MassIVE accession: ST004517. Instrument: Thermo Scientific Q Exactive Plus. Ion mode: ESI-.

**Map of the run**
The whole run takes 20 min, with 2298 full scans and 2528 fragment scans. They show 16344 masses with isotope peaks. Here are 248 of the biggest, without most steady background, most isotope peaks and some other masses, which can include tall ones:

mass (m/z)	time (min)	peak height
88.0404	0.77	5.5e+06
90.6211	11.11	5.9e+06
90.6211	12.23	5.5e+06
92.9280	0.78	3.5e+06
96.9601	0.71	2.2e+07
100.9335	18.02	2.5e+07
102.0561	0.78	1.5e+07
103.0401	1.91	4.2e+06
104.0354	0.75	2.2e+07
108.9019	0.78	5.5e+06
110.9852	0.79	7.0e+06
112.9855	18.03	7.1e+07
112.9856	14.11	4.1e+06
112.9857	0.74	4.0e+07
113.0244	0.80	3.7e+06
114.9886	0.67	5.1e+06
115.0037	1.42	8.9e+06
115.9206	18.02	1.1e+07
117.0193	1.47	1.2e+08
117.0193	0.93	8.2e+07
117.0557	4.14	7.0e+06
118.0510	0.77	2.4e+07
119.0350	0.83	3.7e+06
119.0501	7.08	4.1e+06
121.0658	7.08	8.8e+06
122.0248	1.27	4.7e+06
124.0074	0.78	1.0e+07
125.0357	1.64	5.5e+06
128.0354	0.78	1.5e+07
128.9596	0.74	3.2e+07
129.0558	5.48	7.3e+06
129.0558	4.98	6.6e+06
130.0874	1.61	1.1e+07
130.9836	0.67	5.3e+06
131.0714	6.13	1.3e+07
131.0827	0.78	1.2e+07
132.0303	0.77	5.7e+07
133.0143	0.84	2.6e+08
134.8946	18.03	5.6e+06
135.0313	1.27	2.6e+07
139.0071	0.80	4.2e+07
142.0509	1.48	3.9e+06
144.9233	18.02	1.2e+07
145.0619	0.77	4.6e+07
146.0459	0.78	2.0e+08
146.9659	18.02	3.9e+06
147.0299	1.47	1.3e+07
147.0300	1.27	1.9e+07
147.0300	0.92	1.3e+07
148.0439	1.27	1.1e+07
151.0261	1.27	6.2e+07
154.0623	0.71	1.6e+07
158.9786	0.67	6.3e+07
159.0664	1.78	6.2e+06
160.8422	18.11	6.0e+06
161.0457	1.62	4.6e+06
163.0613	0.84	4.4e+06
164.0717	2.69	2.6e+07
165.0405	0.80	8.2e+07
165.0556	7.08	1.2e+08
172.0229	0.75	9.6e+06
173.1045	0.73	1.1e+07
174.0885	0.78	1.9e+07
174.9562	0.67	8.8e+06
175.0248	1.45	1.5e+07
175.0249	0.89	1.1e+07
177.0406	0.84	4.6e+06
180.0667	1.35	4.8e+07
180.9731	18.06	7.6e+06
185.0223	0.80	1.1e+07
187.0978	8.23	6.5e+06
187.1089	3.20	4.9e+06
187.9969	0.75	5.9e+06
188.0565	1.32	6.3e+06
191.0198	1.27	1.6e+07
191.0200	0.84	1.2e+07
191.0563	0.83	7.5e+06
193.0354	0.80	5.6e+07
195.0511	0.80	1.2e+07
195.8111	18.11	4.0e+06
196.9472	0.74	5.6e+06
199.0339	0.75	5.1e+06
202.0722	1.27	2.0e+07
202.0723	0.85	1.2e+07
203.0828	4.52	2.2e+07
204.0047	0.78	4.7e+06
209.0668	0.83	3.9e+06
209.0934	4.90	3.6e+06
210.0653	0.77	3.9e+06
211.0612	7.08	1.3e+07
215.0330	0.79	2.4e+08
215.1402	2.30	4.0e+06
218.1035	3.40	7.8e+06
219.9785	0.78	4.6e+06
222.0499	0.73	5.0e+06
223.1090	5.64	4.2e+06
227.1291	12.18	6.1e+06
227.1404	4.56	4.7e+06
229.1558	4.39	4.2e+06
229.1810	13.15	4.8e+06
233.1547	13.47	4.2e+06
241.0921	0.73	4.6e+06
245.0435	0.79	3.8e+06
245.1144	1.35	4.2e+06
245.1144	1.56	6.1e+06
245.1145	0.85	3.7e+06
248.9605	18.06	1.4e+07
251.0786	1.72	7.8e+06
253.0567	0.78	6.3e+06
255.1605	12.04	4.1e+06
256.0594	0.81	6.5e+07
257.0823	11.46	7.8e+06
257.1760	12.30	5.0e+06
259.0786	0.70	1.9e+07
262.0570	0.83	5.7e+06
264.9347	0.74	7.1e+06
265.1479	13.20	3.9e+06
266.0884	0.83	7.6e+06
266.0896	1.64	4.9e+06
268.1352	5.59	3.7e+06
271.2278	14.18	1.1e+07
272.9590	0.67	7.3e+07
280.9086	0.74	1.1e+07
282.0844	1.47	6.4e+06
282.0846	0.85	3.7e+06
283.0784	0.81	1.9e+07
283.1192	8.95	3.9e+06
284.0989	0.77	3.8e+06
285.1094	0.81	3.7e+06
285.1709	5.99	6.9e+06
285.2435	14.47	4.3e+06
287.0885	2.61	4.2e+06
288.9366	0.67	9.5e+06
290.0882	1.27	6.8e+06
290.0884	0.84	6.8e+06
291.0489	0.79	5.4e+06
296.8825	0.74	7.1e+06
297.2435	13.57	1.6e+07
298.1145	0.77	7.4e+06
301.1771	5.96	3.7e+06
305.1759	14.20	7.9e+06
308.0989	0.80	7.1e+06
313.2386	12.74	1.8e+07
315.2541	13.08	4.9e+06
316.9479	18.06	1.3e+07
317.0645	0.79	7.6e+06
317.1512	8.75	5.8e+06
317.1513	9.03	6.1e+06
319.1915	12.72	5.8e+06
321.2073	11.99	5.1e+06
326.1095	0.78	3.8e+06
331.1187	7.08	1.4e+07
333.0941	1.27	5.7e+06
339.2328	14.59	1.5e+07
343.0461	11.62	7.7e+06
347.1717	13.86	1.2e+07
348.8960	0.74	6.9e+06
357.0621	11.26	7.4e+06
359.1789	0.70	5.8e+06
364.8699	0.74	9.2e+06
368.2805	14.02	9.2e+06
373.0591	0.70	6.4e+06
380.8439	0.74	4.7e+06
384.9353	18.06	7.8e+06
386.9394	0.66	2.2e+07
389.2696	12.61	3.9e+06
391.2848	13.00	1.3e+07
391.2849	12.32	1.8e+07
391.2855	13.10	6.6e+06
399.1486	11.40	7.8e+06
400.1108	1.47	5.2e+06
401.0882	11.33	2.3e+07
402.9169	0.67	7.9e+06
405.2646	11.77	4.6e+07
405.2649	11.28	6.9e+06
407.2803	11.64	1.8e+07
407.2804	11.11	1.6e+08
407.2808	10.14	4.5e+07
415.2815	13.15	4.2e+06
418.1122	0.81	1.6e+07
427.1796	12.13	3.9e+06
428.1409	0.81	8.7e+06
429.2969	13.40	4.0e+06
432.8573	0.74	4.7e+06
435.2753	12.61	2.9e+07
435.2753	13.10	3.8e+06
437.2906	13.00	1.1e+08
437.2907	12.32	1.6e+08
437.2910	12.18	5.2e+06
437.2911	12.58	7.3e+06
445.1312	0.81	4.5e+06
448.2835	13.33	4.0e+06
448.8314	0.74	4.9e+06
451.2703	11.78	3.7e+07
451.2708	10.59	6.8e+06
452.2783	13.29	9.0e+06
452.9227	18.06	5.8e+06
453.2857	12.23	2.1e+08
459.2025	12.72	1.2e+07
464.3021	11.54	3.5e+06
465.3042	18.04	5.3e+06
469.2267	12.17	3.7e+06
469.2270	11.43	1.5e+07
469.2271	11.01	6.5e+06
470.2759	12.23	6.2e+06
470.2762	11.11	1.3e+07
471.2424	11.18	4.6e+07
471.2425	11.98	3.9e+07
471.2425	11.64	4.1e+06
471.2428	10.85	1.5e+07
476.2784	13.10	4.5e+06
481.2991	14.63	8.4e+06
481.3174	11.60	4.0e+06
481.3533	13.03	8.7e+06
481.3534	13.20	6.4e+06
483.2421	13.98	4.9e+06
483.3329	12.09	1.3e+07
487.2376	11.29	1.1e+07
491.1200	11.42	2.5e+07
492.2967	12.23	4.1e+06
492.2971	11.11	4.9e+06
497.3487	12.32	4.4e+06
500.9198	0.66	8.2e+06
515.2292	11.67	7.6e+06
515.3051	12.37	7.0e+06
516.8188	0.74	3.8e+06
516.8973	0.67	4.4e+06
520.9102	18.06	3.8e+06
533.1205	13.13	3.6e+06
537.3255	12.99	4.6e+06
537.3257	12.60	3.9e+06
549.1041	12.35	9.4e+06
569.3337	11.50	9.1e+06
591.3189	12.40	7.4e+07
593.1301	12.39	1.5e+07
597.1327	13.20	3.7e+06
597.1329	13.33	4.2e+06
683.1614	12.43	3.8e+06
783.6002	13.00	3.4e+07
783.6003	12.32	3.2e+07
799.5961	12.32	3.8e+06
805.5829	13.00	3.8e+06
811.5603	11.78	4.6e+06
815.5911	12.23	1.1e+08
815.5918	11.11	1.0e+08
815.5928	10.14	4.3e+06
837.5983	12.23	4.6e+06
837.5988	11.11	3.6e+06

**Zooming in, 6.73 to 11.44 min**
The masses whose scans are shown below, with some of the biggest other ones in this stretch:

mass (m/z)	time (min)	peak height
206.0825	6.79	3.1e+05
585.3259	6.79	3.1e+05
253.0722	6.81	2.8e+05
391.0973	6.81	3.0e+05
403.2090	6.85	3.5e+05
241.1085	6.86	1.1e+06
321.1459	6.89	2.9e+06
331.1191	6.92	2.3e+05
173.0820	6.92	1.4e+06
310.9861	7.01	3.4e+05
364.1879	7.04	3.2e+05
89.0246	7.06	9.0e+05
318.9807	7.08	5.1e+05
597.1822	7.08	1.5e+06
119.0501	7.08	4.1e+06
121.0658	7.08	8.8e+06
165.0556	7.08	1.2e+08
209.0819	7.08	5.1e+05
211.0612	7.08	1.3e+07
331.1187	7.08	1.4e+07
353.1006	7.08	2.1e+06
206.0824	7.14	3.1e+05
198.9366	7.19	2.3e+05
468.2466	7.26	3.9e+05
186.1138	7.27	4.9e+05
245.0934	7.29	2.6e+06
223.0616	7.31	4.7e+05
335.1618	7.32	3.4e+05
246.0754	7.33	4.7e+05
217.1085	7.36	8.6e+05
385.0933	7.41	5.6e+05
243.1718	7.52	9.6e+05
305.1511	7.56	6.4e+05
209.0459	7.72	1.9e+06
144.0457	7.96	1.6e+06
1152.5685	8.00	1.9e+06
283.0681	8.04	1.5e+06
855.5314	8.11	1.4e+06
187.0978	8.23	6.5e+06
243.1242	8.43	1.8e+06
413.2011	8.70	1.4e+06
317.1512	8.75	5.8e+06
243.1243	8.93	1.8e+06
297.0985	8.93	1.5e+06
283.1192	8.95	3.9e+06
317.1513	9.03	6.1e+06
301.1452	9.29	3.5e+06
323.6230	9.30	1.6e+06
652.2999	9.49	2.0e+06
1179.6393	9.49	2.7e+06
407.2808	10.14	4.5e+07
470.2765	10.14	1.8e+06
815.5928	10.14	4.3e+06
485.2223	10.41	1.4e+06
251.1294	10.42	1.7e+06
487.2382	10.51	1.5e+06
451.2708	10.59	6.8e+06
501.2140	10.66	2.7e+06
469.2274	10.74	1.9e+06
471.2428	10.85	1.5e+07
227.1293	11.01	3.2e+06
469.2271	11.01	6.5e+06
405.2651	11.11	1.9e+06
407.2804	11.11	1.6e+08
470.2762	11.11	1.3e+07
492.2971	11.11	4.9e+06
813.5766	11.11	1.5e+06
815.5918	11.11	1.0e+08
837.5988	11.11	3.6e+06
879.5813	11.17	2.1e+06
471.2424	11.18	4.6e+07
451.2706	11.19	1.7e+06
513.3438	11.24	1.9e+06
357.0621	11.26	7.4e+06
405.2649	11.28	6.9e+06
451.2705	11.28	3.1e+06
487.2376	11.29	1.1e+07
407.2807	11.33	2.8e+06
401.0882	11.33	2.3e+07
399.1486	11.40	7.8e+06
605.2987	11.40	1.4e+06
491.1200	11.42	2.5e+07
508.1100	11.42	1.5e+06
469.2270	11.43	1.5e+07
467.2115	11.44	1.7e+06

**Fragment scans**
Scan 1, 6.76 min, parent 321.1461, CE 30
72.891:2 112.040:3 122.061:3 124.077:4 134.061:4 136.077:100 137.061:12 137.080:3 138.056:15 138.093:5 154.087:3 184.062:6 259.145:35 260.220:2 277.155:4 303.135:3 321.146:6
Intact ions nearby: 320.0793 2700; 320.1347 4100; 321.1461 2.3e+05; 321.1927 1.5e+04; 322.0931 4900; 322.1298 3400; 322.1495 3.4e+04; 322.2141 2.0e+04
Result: C16H21N2O5-; most likely C16H22N2O5 as [M-H]-. No structure assigned. Confidence 0.86.

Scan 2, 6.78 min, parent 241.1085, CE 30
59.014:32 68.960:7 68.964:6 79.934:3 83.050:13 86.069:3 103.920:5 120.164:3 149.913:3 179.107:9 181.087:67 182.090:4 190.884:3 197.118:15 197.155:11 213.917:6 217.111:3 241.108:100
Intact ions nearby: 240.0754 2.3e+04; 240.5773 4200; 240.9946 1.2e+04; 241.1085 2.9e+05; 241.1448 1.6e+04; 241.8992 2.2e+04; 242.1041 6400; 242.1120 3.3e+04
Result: Mass differences fit CO2 to 197.118, C2H4O2 to 181.087. The ion is C12H17O5-. This scan alone may not settle the call. Confidence 0.98.

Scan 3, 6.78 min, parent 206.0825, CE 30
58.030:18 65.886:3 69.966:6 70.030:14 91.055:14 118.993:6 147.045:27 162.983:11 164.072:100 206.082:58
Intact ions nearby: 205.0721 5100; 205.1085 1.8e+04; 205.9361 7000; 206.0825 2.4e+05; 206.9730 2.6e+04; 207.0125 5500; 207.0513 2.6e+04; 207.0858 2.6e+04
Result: Neutral formula C11H13NO3 ([M-H]-); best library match N-acetylphenylalanine, SMILES CC(=O)NC(Cc1ccccc1)C(=O)O.

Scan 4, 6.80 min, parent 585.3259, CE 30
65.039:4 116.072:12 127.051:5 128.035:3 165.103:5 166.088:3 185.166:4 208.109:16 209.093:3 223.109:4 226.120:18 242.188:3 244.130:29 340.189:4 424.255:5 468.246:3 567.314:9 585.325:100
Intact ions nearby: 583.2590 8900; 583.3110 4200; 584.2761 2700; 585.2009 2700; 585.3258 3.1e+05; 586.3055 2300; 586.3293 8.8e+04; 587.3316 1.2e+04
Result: C26H45N6O9-; most likely C26H46N6O9 as [M-H]-. No structure assigned. Confidence 0.99. Class: Carboxylic acids and derivatives.

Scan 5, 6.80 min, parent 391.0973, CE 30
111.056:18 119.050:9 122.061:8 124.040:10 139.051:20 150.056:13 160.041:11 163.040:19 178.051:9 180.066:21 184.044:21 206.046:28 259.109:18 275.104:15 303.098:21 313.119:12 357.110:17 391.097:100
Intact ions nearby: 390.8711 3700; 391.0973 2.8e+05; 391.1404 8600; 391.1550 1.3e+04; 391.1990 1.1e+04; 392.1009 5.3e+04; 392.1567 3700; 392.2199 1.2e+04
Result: Mass differences fit H2S to 357.110. Tentative composition C18H19N2O6S-. Confidence 0.81.

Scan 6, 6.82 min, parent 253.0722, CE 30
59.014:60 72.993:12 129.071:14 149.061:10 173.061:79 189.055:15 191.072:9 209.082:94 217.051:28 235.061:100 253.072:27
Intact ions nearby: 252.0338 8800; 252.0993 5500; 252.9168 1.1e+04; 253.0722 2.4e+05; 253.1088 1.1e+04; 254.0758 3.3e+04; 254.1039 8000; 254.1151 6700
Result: C12H13O6-; most likely C12H14O6 as [M-H]-. No structure assigned. Confidence 0.86. Class: Phenylpropanoic acids.

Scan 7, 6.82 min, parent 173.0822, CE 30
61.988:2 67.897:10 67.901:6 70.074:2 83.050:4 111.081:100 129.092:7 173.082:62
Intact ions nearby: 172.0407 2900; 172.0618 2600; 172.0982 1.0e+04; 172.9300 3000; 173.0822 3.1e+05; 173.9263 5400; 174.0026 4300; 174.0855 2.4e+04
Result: The ion is C8H13O4-. Confidence 1.00. Class: Fatty Acyls.

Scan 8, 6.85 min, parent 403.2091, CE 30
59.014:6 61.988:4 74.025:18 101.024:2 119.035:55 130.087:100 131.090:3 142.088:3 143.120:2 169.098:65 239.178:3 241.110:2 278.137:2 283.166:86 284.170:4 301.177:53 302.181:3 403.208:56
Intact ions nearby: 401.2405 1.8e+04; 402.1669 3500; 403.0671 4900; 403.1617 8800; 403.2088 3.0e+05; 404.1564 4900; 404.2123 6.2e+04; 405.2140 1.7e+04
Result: C18H31N2O8-; most likely C18H32N2O8 as [M-H]-. No structure assigned. Confidence 0.96. Class: Carboxylic acids and derivatives.

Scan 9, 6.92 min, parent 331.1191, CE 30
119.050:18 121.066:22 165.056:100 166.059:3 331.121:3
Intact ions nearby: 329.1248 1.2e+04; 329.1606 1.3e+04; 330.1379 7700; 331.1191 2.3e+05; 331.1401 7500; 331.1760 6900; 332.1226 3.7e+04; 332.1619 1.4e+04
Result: The ion is C18H19O6-. Confidence 1.00.

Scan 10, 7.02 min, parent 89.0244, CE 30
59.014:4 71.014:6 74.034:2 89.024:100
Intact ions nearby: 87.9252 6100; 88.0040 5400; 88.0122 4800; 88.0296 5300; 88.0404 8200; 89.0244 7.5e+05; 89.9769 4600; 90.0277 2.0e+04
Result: Mass differences fit H2O to 71.014, CH2O to 59.014. C3H5O3-; most likely C3H6O3 as [M-H]-. No structure assigned. Confidence 0.89.
Chance of each structure for C3H6O3 [M-H]-: 2-(hydroxymethyl)oxiran-2-ol, OCC1(O)CO1: 0.28; Glyceraldehyde, O=CC(O)CO: 0.16; 3-(hydroxymethyl)oxiran-2-ol, OCC1OC1O: 0.13; Dihydroxyacetone, O=C(CO)CO: 0.06; other: 0.37

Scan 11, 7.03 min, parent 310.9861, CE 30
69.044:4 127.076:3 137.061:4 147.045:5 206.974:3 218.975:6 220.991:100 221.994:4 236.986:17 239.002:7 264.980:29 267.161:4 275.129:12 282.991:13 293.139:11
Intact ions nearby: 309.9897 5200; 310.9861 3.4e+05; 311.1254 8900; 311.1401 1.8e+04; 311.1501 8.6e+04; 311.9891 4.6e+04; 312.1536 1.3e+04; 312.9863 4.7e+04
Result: Mass differences fit CO to 282.991, CH2O2 to 264.980, C2H2O3 to 236.986. Tentative formulas, best first: C12H7O8S- 0.20. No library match.

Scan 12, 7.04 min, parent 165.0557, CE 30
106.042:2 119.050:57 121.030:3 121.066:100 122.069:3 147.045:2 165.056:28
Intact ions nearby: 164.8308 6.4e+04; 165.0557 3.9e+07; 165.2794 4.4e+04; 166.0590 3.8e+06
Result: The ion is C9H9O3-. Confidence 1.00.

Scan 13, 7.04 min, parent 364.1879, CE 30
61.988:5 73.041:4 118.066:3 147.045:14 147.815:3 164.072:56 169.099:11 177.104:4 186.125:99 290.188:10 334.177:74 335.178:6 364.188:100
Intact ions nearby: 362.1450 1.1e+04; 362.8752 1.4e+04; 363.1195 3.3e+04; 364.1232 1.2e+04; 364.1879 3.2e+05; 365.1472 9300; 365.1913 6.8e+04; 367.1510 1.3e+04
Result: Mass differences fit CH2O to 334.177, C2H2O3 to 290.188. Tentatively Leu-Ser-Phe, CC(C)CC(N)C(=O)NC(CO)C(=O)NC(Cc1ccccc1)C(=O)O or a related isomer (C18H27N3O5, [M-H]-). Confidence 0.52.
Chance of each structure for C18H27N3O5 [M-H]-: Leu-Ser-Phe, CC(C)CC(N)C(=O)NC(CO)C(=O)NC(Cc1ccccc1)C(=O)O: 0.19; Ile-Ser-Phe, CCC(C)C(N)C(=O)NC(CO)C(=O)NC(Cc1ccccc1)C(=O)O: 0.10; other: 0.71

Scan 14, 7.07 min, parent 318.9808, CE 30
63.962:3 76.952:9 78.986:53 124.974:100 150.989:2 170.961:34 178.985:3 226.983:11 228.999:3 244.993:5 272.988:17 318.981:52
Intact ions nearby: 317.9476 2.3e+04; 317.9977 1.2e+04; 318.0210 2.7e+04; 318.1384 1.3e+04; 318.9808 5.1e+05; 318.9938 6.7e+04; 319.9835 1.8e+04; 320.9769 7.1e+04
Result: Reads as inorganic or metal-containing ion. Confidence 0.65.

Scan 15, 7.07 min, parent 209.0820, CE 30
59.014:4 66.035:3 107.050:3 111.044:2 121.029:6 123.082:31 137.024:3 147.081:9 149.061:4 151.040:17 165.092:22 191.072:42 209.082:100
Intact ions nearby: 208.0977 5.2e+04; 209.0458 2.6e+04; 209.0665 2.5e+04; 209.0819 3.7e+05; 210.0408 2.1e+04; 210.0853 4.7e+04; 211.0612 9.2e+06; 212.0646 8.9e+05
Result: The ion is C11H13O4-. Confidence 1.00.

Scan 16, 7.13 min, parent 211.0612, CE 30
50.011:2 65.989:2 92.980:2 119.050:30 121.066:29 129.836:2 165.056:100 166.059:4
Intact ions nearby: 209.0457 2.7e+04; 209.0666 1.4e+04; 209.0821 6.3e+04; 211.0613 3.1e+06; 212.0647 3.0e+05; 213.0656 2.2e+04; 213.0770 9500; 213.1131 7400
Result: Appears at about the same time as scan 12, and together they fit one molecule, C9H10O3, as [M-H]- there and [M+HCOO]- here. That would make the ion C10H11O5-.

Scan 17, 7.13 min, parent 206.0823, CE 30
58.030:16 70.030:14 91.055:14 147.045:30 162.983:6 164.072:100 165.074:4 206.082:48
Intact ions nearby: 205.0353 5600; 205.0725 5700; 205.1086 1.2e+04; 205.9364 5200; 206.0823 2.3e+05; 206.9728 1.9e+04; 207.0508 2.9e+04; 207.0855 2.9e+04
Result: Putatively N-acetylphenylalanine (C11H13NO3, [M-H]-): CC(=O)NC(Cc1ccccc1)C(=O)O. Belongs to Organic acids and derivatives > Carboxylic acids and derivatives.

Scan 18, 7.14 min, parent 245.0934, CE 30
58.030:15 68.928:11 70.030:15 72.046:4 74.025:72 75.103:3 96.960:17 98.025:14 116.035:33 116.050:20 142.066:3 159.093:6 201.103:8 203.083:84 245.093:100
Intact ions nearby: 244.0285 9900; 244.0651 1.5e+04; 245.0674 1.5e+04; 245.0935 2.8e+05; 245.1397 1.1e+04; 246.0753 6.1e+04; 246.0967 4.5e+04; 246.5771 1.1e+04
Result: [M-H]- of N-Acetyltryptophan (C13H14N2O3); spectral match. C(Cc1c[nH]c2ccccc12)(N=C(C)O)C(=O)O

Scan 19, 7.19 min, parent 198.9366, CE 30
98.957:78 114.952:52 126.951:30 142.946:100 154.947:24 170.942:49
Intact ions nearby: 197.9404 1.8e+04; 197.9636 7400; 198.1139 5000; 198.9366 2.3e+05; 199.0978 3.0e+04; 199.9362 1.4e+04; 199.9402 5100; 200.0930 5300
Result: Reads as inorganic or metal-containing ion. Confidence 0.80.

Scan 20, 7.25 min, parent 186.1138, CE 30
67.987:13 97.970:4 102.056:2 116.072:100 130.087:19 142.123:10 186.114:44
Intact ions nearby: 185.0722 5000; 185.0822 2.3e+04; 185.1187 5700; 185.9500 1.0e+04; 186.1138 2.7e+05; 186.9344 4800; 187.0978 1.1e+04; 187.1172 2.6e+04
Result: C9H16NO3-; most likely C9H17NO3 as [M-H]-. No structure assigned. Confidence 0.99. Class: Carboxylic acids and derivatives.

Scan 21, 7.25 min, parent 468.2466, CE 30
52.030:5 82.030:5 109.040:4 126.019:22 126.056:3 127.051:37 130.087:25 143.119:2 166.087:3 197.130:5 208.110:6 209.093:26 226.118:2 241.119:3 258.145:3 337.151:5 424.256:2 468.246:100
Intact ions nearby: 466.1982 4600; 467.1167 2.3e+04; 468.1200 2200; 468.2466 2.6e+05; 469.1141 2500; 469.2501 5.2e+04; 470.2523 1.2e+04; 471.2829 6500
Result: C21H34N5O7-; most likely C21H35N5O7 as [M-H]-. No structure assigned. Confidence 0.99. Class: Polypeptides.

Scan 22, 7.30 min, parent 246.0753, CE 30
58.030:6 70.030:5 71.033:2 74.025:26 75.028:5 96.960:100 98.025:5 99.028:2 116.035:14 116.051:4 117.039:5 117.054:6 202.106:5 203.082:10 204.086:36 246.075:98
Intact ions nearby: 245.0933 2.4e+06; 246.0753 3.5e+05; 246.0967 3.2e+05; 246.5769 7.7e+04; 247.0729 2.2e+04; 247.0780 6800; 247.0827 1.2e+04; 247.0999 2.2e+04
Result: No confident formula. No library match. The spectrum may be mixed.

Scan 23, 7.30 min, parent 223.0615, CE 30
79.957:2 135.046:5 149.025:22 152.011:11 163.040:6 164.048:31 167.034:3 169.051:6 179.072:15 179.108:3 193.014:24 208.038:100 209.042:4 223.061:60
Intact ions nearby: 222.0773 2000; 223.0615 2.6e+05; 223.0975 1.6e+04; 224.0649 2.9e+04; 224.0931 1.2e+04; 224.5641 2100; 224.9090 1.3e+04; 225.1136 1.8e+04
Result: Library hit: Sinapic acid; C11H12O5; [M-H]-; COc1cc(C=CC(=O)O)cc(OC)c1O.

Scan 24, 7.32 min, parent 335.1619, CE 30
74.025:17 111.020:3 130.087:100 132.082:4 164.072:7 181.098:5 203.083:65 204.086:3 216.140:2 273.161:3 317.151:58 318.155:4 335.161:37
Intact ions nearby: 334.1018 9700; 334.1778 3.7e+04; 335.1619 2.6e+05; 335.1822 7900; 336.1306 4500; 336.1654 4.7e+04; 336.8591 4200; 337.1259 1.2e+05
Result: C17H23N2O5-; most likely C17H24N2O5 as [M-H]-. No structure assigned. Confidence 0.91. Class: Carboxylic acids and derivatives.
Chance of each structure for C17H24N2O5 [M-H]-: CC(C)CC(NC(=O)C(Cc1ccccc1)NCC(=O)O)C(=O)O: 0.24; other: 0.76

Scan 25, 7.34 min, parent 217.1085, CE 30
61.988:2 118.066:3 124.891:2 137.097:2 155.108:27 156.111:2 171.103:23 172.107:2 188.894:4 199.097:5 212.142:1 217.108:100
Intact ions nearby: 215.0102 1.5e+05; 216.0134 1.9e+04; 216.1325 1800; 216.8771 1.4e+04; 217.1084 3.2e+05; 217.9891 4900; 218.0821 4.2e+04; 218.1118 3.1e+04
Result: The ion is C10H17O5-. Confidence 1.00.

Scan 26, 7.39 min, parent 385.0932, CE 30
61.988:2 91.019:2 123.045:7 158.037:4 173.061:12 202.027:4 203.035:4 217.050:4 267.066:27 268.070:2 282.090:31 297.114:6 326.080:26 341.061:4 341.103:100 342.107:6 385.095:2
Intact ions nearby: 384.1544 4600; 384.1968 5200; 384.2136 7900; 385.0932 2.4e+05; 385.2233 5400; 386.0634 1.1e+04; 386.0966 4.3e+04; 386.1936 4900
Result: C20H17O8-; most likely C20H18O8 as [M-H]-. No structure assigned. Confidence 0.99.
Chance of each structure for C20H18O8 [M-H]-: COc1cc(C2c3cc(O)c(OC)cc3C=C(C(=O)O)C2C(=O)O)ccc1O: 0.08; COc1cc(C=C(C(=O)O)c2c(C=CC(=O)O)ccc(OC)c2O)ccc1O: 0.03; COc1cc(C=C(C(=O)O)C(=Cc2ccc(O)c(OC)c2)C(=O)O)ccc1O: 0.03; other: 0.86

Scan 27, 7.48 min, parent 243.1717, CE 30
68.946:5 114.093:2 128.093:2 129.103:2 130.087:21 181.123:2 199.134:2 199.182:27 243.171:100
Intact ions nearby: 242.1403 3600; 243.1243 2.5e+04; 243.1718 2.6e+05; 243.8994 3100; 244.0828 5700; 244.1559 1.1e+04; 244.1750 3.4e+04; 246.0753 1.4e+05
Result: Mass differences fit CO2 to 199.182. C12H23N2O3-; most likely C12H24N2O3 as [M-H]-. No structure assigned. Confidence 0.97. Class: Carboxylic acids and derivatives.

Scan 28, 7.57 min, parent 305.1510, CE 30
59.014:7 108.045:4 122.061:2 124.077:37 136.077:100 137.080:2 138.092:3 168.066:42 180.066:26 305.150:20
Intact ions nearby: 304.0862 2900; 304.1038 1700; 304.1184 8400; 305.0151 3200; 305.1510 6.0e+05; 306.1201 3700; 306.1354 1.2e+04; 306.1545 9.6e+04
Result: The ion is C16H21N2O4-. Confidence 0.91.

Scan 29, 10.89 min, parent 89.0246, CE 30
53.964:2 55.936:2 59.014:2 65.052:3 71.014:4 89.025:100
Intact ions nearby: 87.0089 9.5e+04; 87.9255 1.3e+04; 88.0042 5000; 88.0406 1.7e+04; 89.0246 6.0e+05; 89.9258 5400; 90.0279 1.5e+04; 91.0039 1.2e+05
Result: Mass differences fit H2O to 71.014, CH2O to 59.014. Tentatively Glyceraldehyde, O=CC(O)CO or a related isomer (C3H6O3, [M-H]-).

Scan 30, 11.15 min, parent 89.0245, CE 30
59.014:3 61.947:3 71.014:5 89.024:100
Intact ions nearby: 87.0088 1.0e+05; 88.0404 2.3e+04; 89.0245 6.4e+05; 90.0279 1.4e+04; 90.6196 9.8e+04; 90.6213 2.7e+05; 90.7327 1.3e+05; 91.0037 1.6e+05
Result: Mass differences fit H2O to 71.014, CH2O to 59.014. C3H5O3-; most likely C3H6O3 as [M-H]-. No structure assigned. Confidence 0.89.

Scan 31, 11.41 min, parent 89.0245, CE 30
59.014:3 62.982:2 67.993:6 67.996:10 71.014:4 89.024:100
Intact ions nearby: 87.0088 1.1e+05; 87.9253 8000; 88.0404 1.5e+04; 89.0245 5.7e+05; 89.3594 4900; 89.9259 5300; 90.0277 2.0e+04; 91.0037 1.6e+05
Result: Mass differences fit H2O to 71.014, CH2O to 59.014. The ion is C3H5O3-.

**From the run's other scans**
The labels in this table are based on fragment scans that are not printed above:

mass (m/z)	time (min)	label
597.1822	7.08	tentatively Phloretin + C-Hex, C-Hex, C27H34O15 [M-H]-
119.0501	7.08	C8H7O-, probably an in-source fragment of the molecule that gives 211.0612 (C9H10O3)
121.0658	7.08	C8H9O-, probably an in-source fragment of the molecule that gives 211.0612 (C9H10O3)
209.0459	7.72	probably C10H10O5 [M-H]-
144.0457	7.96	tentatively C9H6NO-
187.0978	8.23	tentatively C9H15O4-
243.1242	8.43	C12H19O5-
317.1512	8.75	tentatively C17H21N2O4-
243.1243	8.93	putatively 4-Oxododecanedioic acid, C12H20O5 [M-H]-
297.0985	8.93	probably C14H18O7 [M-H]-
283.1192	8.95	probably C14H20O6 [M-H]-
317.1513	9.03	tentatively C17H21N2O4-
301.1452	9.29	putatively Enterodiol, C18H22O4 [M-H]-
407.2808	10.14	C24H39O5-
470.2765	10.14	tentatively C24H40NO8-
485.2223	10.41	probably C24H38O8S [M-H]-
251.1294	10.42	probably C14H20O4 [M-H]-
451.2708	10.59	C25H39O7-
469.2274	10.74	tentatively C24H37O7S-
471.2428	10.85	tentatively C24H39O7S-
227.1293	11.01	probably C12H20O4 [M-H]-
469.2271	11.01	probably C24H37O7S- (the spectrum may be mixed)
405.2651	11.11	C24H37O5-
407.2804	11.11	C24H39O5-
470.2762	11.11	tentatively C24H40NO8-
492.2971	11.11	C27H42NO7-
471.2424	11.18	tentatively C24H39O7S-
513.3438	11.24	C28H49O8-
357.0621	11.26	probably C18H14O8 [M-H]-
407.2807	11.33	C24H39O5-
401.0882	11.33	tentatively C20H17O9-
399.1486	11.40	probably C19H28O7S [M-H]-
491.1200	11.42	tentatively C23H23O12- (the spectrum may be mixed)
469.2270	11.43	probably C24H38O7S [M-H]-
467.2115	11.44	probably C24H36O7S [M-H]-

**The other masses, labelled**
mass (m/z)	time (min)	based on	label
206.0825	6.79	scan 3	putatively N-acetylphenylalanine, C11H13NO3 [M-H]-
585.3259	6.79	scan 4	probably C26H46N6O9 [M-H]-
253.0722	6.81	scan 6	probably C12H14O6 [M-H]-
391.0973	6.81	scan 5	tentatively C18H19N2O6S-
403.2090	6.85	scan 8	probably C18H32N2O8 [M-H]-
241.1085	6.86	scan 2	probably C12H17O5-
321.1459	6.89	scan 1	probably C16H22N2O5 [M-H]-
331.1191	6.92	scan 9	C18H19O6-
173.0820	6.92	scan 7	C8H13O4-
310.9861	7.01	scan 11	no label
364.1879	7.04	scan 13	tentatively Leu-Ser-Phe or an isomer, C18H27N3O5 [M-H]-
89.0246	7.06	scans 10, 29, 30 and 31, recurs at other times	tentatively Glyceraldehyde or an isomer, C3H6O3 [M-H]- (perhaps background, or a peak's tail)
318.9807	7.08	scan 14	probably an inorganic or metal-containing ion
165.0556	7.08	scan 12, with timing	probably [M-H]- of the molecule that gives 211.0612 (C9H10O3)
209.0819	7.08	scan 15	C11H13O4-
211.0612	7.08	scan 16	C10H11O5-, which with 165.0556, 353.1006, 119.0501 and 121.0658 fits [M+HCOO]- of C9H10O3
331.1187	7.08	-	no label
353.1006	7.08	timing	probably [2M+Na-2H]- of the molecule that gives 211.0612 (C9H10O3)
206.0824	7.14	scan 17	putatively N-acetylphenylalanine, C11H13NO3 [M-H]-
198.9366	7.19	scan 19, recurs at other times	probably an inorganic or metal-containing ion (perhaps background, or a peak's tail)
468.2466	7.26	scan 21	probably C21H35N5O7 [M-H]-
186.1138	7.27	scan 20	probably C9H17NO3 [M-H]-
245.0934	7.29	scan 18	putatively N-Acetyltryptophan, C13H14N2O3 [M-H]-
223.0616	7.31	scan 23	putatively Sinapic acid, C11H12O5 [M-H]-
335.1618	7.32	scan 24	probably C17H24N2O5 [M-H]-
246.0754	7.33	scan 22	no label
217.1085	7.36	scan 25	C10H17O5-
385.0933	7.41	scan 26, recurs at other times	probably C20H18O8 [M-H]- (perhaps background, or a peak's tail)
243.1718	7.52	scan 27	probably C12H24N2O3 [M-H]-
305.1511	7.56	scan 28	C16H21N2O4-
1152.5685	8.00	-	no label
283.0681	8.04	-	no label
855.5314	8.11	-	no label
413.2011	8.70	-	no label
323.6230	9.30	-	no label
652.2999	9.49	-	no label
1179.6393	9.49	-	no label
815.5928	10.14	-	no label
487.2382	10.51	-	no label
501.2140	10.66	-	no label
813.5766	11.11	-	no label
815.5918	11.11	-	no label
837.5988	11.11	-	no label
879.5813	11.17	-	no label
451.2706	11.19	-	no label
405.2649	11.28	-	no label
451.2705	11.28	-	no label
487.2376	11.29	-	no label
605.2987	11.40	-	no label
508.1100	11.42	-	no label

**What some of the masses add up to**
- At 7.08 min, 5 masses probably come from one molecule, C9H10O3: 211.0612 [M+HCOO]-, 165.0556 [M-H]-, 353.1006 [2M+Na-2H]-, 119.0501 fragment and 121.0658 fragment.